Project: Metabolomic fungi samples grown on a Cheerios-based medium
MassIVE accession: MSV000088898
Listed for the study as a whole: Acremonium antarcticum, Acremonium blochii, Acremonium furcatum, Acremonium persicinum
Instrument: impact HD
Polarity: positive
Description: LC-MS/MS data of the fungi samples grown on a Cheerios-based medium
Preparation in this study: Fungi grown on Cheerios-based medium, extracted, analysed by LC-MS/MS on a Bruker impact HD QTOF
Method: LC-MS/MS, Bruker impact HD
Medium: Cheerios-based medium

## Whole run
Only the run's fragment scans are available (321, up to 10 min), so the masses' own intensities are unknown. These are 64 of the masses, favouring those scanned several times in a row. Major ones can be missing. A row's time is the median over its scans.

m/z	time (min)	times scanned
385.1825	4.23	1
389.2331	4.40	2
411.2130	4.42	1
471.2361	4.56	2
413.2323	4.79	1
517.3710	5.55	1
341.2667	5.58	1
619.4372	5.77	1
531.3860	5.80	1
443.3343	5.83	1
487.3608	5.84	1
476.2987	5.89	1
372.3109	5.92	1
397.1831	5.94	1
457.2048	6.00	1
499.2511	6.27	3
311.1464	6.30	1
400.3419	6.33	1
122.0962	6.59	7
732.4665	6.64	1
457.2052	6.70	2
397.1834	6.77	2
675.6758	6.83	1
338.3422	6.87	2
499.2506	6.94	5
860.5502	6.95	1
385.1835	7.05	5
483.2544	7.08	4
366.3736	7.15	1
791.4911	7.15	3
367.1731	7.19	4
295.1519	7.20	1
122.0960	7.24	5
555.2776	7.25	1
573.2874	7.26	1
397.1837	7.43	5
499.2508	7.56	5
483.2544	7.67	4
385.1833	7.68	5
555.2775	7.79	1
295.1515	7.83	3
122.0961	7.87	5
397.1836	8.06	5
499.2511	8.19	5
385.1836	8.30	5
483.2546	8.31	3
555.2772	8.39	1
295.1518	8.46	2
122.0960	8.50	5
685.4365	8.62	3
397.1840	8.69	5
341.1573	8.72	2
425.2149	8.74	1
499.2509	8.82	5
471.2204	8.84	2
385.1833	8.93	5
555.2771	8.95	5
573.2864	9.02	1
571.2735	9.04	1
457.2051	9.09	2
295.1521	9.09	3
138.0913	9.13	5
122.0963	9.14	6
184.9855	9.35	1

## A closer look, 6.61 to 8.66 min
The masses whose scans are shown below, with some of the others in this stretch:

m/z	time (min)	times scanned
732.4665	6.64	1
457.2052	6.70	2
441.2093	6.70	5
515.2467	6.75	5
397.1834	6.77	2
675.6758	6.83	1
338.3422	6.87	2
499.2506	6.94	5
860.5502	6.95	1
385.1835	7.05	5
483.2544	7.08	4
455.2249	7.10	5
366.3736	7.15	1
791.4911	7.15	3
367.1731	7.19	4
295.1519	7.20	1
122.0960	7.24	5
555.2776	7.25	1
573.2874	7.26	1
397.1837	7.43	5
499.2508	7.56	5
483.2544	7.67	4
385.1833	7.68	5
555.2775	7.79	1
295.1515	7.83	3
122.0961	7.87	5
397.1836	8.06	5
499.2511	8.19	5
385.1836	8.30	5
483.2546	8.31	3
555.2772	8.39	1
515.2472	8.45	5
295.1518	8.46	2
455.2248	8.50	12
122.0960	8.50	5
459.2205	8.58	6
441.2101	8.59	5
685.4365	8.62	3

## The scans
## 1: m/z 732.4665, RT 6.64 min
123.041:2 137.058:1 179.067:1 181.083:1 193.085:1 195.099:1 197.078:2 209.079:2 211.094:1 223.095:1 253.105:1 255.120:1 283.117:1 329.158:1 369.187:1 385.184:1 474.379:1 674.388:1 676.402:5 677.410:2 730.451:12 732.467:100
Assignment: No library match. Candidate ion formulas, none certain: C39H67NNaO10+ 0.10. Mass differences fit C4H8 to 676.402.

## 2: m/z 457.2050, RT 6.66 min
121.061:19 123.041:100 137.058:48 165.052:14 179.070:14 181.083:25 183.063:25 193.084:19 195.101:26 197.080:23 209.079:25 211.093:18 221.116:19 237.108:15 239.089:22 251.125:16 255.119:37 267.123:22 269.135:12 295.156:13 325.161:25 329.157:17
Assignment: Ion C20H34NaO10+, likely [M+Na]+ of C20H34O10; structure open. This scan alone may not settle the call.
Peak assignments:
211.093: C9H16NaO4+
221.116: C13H17O3+
269.135: C12H22NaO5+
295.156: C16H23O5+
325.161: C15H26NaO6+

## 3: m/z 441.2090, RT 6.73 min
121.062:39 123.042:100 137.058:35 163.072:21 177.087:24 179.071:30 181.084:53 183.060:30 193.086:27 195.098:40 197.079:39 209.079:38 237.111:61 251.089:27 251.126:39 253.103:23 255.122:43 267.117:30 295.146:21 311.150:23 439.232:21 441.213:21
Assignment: Ion C20H34NaO9+, likely [M+Na]+ of C20H34O9; structure open. This scan alone may not settle the call.
Peak assignments:
163.072: C8H12NaO2+
251.089: C11H16NaO5+
253.103: C11H18NaO5+
311.150: C16H23O6+
441.213: C20H34NaO9+ precursor

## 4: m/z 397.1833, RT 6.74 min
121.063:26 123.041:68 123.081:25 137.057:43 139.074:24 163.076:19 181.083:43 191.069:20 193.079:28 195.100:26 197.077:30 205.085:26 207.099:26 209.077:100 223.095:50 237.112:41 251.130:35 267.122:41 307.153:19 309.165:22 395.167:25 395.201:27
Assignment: Tentative composition C20H29O8+. This scan alone may not settle the call.

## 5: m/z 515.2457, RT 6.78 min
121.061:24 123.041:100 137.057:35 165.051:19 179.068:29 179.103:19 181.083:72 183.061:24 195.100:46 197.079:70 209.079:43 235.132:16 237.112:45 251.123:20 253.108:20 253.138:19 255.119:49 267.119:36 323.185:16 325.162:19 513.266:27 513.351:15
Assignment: Tentative composition C21H35N6O9+. This spectrum alone may not be enough to confirm it.
Peak assignments:
235.132: C14H19O3+

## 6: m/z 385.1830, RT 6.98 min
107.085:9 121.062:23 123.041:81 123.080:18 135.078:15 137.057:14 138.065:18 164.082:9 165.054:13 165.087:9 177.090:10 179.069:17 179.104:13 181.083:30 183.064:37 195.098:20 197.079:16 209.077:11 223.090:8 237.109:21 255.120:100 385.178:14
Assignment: Tentative composition C17H30NaO8+.
Peak assignments:
107.085: C8H11+
123.080: C8H11O+
135.078: C7H12NaO+
165.087: C8H14NaO2+
179.104: C9H16NaO2+

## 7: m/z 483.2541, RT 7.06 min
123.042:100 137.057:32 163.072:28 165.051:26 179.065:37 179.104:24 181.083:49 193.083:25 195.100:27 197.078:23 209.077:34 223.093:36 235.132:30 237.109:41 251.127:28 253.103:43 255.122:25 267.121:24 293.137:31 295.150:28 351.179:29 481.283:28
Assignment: Tentative composition C23H40NaO9+. This scan alone may not settle the call.
Peak assignments:
163.072: C8H12NaO2+
179.104: C9H16NaO2+
235.132: C14H19O3+
251.127: C14H19O4+
253.103: C11H18NaO5+
293.137: C14H22NaO5+
295.150: C14H24NaO5+
351.179: C17H28NaO6+

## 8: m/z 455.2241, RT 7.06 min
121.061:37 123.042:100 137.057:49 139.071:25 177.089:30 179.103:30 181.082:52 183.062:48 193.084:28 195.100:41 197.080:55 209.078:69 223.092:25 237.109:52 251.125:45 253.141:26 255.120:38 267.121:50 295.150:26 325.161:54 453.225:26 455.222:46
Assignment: Ion C21H36NaO9+, likely [M+Na]+ of C21H36O9; structure open. This scan alone may not settle the call.
Peak assignments:
179.103: C9H16NaO2+
251.125: C12H20NaO4+
295.150: C14H24NaO5+
455.222: C21H36NaO9+ precursor

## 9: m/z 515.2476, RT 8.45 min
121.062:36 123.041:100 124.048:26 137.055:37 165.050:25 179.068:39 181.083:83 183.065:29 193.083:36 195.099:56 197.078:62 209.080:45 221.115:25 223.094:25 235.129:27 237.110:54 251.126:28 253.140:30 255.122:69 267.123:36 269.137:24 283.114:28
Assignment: Tentative composition C23H40NaO11+. This scan alone may not settle the call.
Peak assignments:
235.129: C12H20NaO3+
253.140: C12H22NaO4+
283.114: C12H20NaO6+

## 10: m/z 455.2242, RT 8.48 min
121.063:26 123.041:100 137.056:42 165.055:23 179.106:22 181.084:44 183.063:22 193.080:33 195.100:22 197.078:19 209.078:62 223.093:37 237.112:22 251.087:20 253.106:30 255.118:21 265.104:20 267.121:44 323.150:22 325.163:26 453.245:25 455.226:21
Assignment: Ion C21H36NaO9+, likely [M+Na]+ of C21H36O9; structure open. This scan alone may not settle the call.
Peak assignments:
179.106: C11H15O2+
251.087: C11H16NaO5+
265.104: C12H18NaO5+
455.226: C21H36NaO9+ precursor

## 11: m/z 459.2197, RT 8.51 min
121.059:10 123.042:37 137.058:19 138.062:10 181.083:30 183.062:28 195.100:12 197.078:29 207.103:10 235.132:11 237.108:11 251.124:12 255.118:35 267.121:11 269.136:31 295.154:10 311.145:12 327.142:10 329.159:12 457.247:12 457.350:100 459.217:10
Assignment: Probably not a sample metabolite as such: magnesium adduct ion, MgC16H38N3O8Cl+.

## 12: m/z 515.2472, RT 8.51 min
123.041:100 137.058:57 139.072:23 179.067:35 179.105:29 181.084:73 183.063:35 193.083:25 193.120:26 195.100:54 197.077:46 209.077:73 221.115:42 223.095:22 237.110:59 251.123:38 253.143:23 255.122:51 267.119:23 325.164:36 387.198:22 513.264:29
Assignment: Tentative composition C23H40NaO11+. This scan alone may not settle the call.
Peak assignments:
139.072: C6H12NaO2+
179.105: C11H15O2+
221.115: C11H18NaO3+
251.123: C12H20NaO4+
253.143: C14H21O4+
325.164: C17H25O6+

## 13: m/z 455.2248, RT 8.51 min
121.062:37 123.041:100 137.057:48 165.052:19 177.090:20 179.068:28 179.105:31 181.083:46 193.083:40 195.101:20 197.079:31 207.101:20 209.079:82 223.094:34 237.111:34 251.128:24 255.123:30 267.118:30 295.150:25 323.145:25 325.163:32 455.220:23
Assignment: Ion C21H36NaO9+, likely [M+Na]+ of C21H36O9; structure open. This scan alone may not settle the call.
Peak assignments:
207.101: C12H15O3+
251.128: C14H19O4+
295.150: C14H24NaO5+
323.145: C15H24NaO6+
455.220: C21H36NaO9+ precursor

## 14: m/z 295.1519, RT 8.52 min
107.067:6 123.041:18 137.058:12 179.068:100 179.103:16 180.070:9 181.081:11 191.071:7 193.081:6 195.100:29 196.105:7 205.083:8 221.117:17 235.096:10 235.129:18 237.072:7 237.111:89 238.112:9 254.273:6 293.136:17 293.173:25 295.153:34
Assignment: Tentative composition C14H24NaO5+.
Possible structures for C14H24O5 [M+Na]+ (probability):
1,2-bis[(4S)-2,2-dimethyl-1,3-dioxolan-4-yl]but-3-en-2-ol, C=CC(O)(CC1COC(C)(C)O1)C1COC(C)(C)O1, p=16%
none of these, p=84%
Peak assignments:
179.103: C9H16NaO2+
205.083: C10H14NaO3+ (C4H10O2 lost)
221.117: C13H17O3+
235.129: C12H20NaO3+ (C2H4O2 lost)
237.072: C10H14NaO5+ (C4H10 lost)
295.153: C14H24NaO5+ precursor

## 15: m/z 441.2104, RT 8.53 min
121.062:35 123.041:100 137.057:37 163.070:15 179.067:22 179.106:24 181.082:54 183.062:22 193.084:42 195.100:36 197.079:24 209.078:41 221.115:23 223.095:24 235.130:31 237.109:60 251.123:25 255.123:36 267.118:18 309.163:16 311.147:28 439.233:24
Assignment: Ion C20H34NaO9+, likely [M+Na]+ of C20H34O9; structure open. This scan alone may not settle the call.
Peak assignments:
179.106: C11H15O2+
221.115: C11H18NaO3+
235.130: C12H20NaO3+
251.123: C12H20NaO4+

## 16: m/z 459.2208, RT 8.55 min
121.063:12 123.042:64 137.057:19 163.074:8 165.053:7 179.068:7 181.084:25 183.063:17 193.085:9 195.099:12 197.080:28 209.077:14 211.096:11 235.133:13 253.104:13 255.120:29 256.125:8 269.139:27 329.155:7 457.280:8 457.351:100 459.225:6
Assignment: Probably not a sample metabolite as such: magnesium adduct ion, MgC16H38N3O8Cl+.

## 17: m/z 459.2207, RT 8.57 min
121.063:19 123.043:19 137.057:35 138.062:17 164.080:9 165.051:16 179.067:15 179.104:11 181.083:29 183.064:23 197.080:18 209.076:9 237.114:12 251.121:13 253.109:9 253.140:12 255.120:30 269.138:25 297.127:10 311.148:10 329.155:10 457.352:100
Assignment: Probably not a sample metabolite as such: magnesium adduct ion, MgC16H38N3O8Cl+.

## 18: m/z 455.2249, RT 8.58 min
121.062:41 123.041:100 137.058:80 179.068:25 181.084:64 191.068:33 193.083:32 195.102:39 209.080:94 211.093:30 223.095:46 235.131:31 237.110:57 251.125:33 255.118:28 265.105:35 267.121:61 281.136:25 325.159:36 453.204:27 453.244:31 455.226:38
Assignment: Ion C21H36NaO9+, likely [M+Na]+ of C21H36O9; structure open. This scan alone may not settle the call.
Peak assignments:
211.093: C9H16NaO4+
265.105: C12H18NaO5+
325.159: C15H26NaO6+
455.226: C21H36NaO9+ precursor

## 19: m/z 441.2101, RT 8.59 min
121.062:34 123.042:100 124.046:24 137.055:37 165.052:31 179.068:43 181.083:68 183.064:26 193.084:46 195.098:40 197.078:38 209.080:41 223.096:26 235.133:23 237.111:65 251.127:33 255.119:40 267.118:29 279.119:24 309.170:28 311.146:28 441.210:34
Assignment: Ion C20H34NaO9+, likely [M+Na]+ of C20H34O9; structure open. This scan alone may not settle the call.
Peak assignments:
235.133: C14H19O3+
251.127: C14H19O4+
279.119: C13H20NaO5+
309.170: C17H25O5+
441.210: C20H34NaO9+ precursor

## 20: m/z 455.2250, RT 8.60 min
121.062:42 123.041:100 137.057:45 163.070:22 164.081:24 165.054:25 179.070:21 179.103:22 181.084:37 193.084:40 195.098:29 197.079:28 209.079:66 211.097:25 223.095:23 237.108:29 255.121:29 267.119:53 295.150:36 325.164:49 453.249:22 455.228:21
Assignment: Ion C21H36NaO9+, likely [M+Na]+ of C21H36O9; structure open. This scan alone may not settle the call.
Peak assignments:
179.103: C9H16NaO2+
211.097: C11H15O4+
295.150: C14H24NaO5+
325.164: C17H25O6+
455.228: C21H36NaO9+ precursor

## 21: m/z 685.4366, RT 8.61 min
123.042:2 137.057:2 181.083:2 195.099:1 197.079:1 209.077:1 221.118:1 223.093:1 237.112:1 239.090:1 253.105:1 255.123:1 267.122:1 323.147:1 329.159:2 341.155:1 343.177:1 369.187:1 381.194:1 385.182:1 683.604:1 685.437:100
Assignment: Tentative composition C42H63NaO4P+. This ion alone may not settle the call.

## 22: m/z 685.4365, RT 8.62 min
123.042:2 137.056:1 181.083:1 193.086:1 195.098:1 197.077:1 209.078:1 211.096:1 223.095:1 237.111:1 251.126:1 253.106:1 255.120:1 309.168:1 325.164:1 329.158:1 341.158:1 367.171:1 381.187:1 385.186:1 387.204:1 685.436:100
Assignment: Composition C42H63NaO4P+; not identified further. This ion alone may not settle the call.

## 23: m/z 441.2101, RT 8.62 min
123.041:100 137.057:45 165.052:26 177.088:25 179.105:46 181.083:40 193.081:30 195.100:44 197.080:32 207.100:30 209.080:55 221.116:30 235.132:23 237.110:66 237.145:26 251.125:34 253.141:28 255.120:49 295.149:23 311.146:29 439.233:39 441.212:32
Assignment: Ion C20H34NaO9+, likely [M+Na]+ of C20H34O9; structure open. This scan alone may not settle the call.
Peak assignments:
221.116: C13H17O3+
237.145: C12H22NaO3+
251.125: C12H20NaO4+
295.149: C14H24NaO5+
441.212: C20H34NaO9+ precursor

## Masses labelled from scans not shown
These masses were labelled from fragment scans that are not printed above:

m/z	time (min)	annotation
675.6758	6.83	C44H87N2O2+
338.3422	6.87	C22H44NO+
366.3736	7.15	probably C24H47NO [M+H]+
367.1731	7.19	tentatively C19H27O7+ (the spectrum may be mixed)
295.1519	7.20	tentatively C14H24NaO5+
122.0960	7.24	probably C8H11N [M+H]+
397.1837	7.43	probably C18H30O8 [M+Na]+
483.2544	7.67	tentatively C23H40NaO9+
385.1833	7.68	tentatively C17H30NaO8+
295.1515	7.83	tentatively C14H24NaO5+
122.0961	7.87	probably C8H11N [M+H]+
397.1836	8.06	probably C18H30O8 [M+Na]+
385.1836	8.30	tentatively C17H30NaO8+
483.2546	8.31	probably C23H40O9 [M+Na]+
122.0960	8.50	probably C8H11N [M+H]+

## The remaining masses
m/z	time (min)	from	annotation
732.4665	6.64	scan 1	no label
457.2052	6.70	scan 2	probably C20H34O10 [M+Na]+
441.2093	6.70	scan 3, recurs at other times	probably C20H34O9 [M+Na]+ (perhaps background, or a peak's tail)
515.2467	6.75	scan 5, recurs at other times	tentatively C21H35N6O9+ (perhaps background, or a peak's tail)
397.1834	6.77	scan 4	tentatively C20H29O8+
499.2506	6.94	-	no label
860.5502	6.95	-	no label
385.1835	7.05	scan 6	tentatively C17H30NaO8+
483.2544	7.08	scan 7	tentatively C23H40NaO9+
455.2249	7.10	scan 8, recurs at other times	probably C21H36O9 [M+Na]+ (perhaps background, or a peak's tail)
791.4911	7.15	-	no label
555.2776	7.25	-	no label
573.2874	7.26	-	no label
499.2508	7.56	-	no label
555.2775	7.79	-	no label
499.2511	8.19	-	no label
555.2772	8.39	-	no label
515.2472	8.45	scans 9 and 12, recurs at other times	tentatively C23H40NaO11+ (perhaps background, or a peak's tail)
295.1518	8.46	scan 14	tentatively C14H24NaO5+
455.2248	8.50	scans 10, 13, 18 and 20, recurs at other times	probably C21H36O9 [M+Na]+ (perhaps background, or a peak's tail)
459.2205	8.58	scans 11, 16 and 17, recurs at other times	probably a magnesium adduct ion (perhaps background, or a peak's tail)
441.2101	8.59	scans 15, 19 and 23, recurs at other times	probably C20H34O9 [M+Na]+ (perhaps background, or a peak's tail)
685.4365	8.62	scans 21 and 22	tentatively C42H63NaO4P+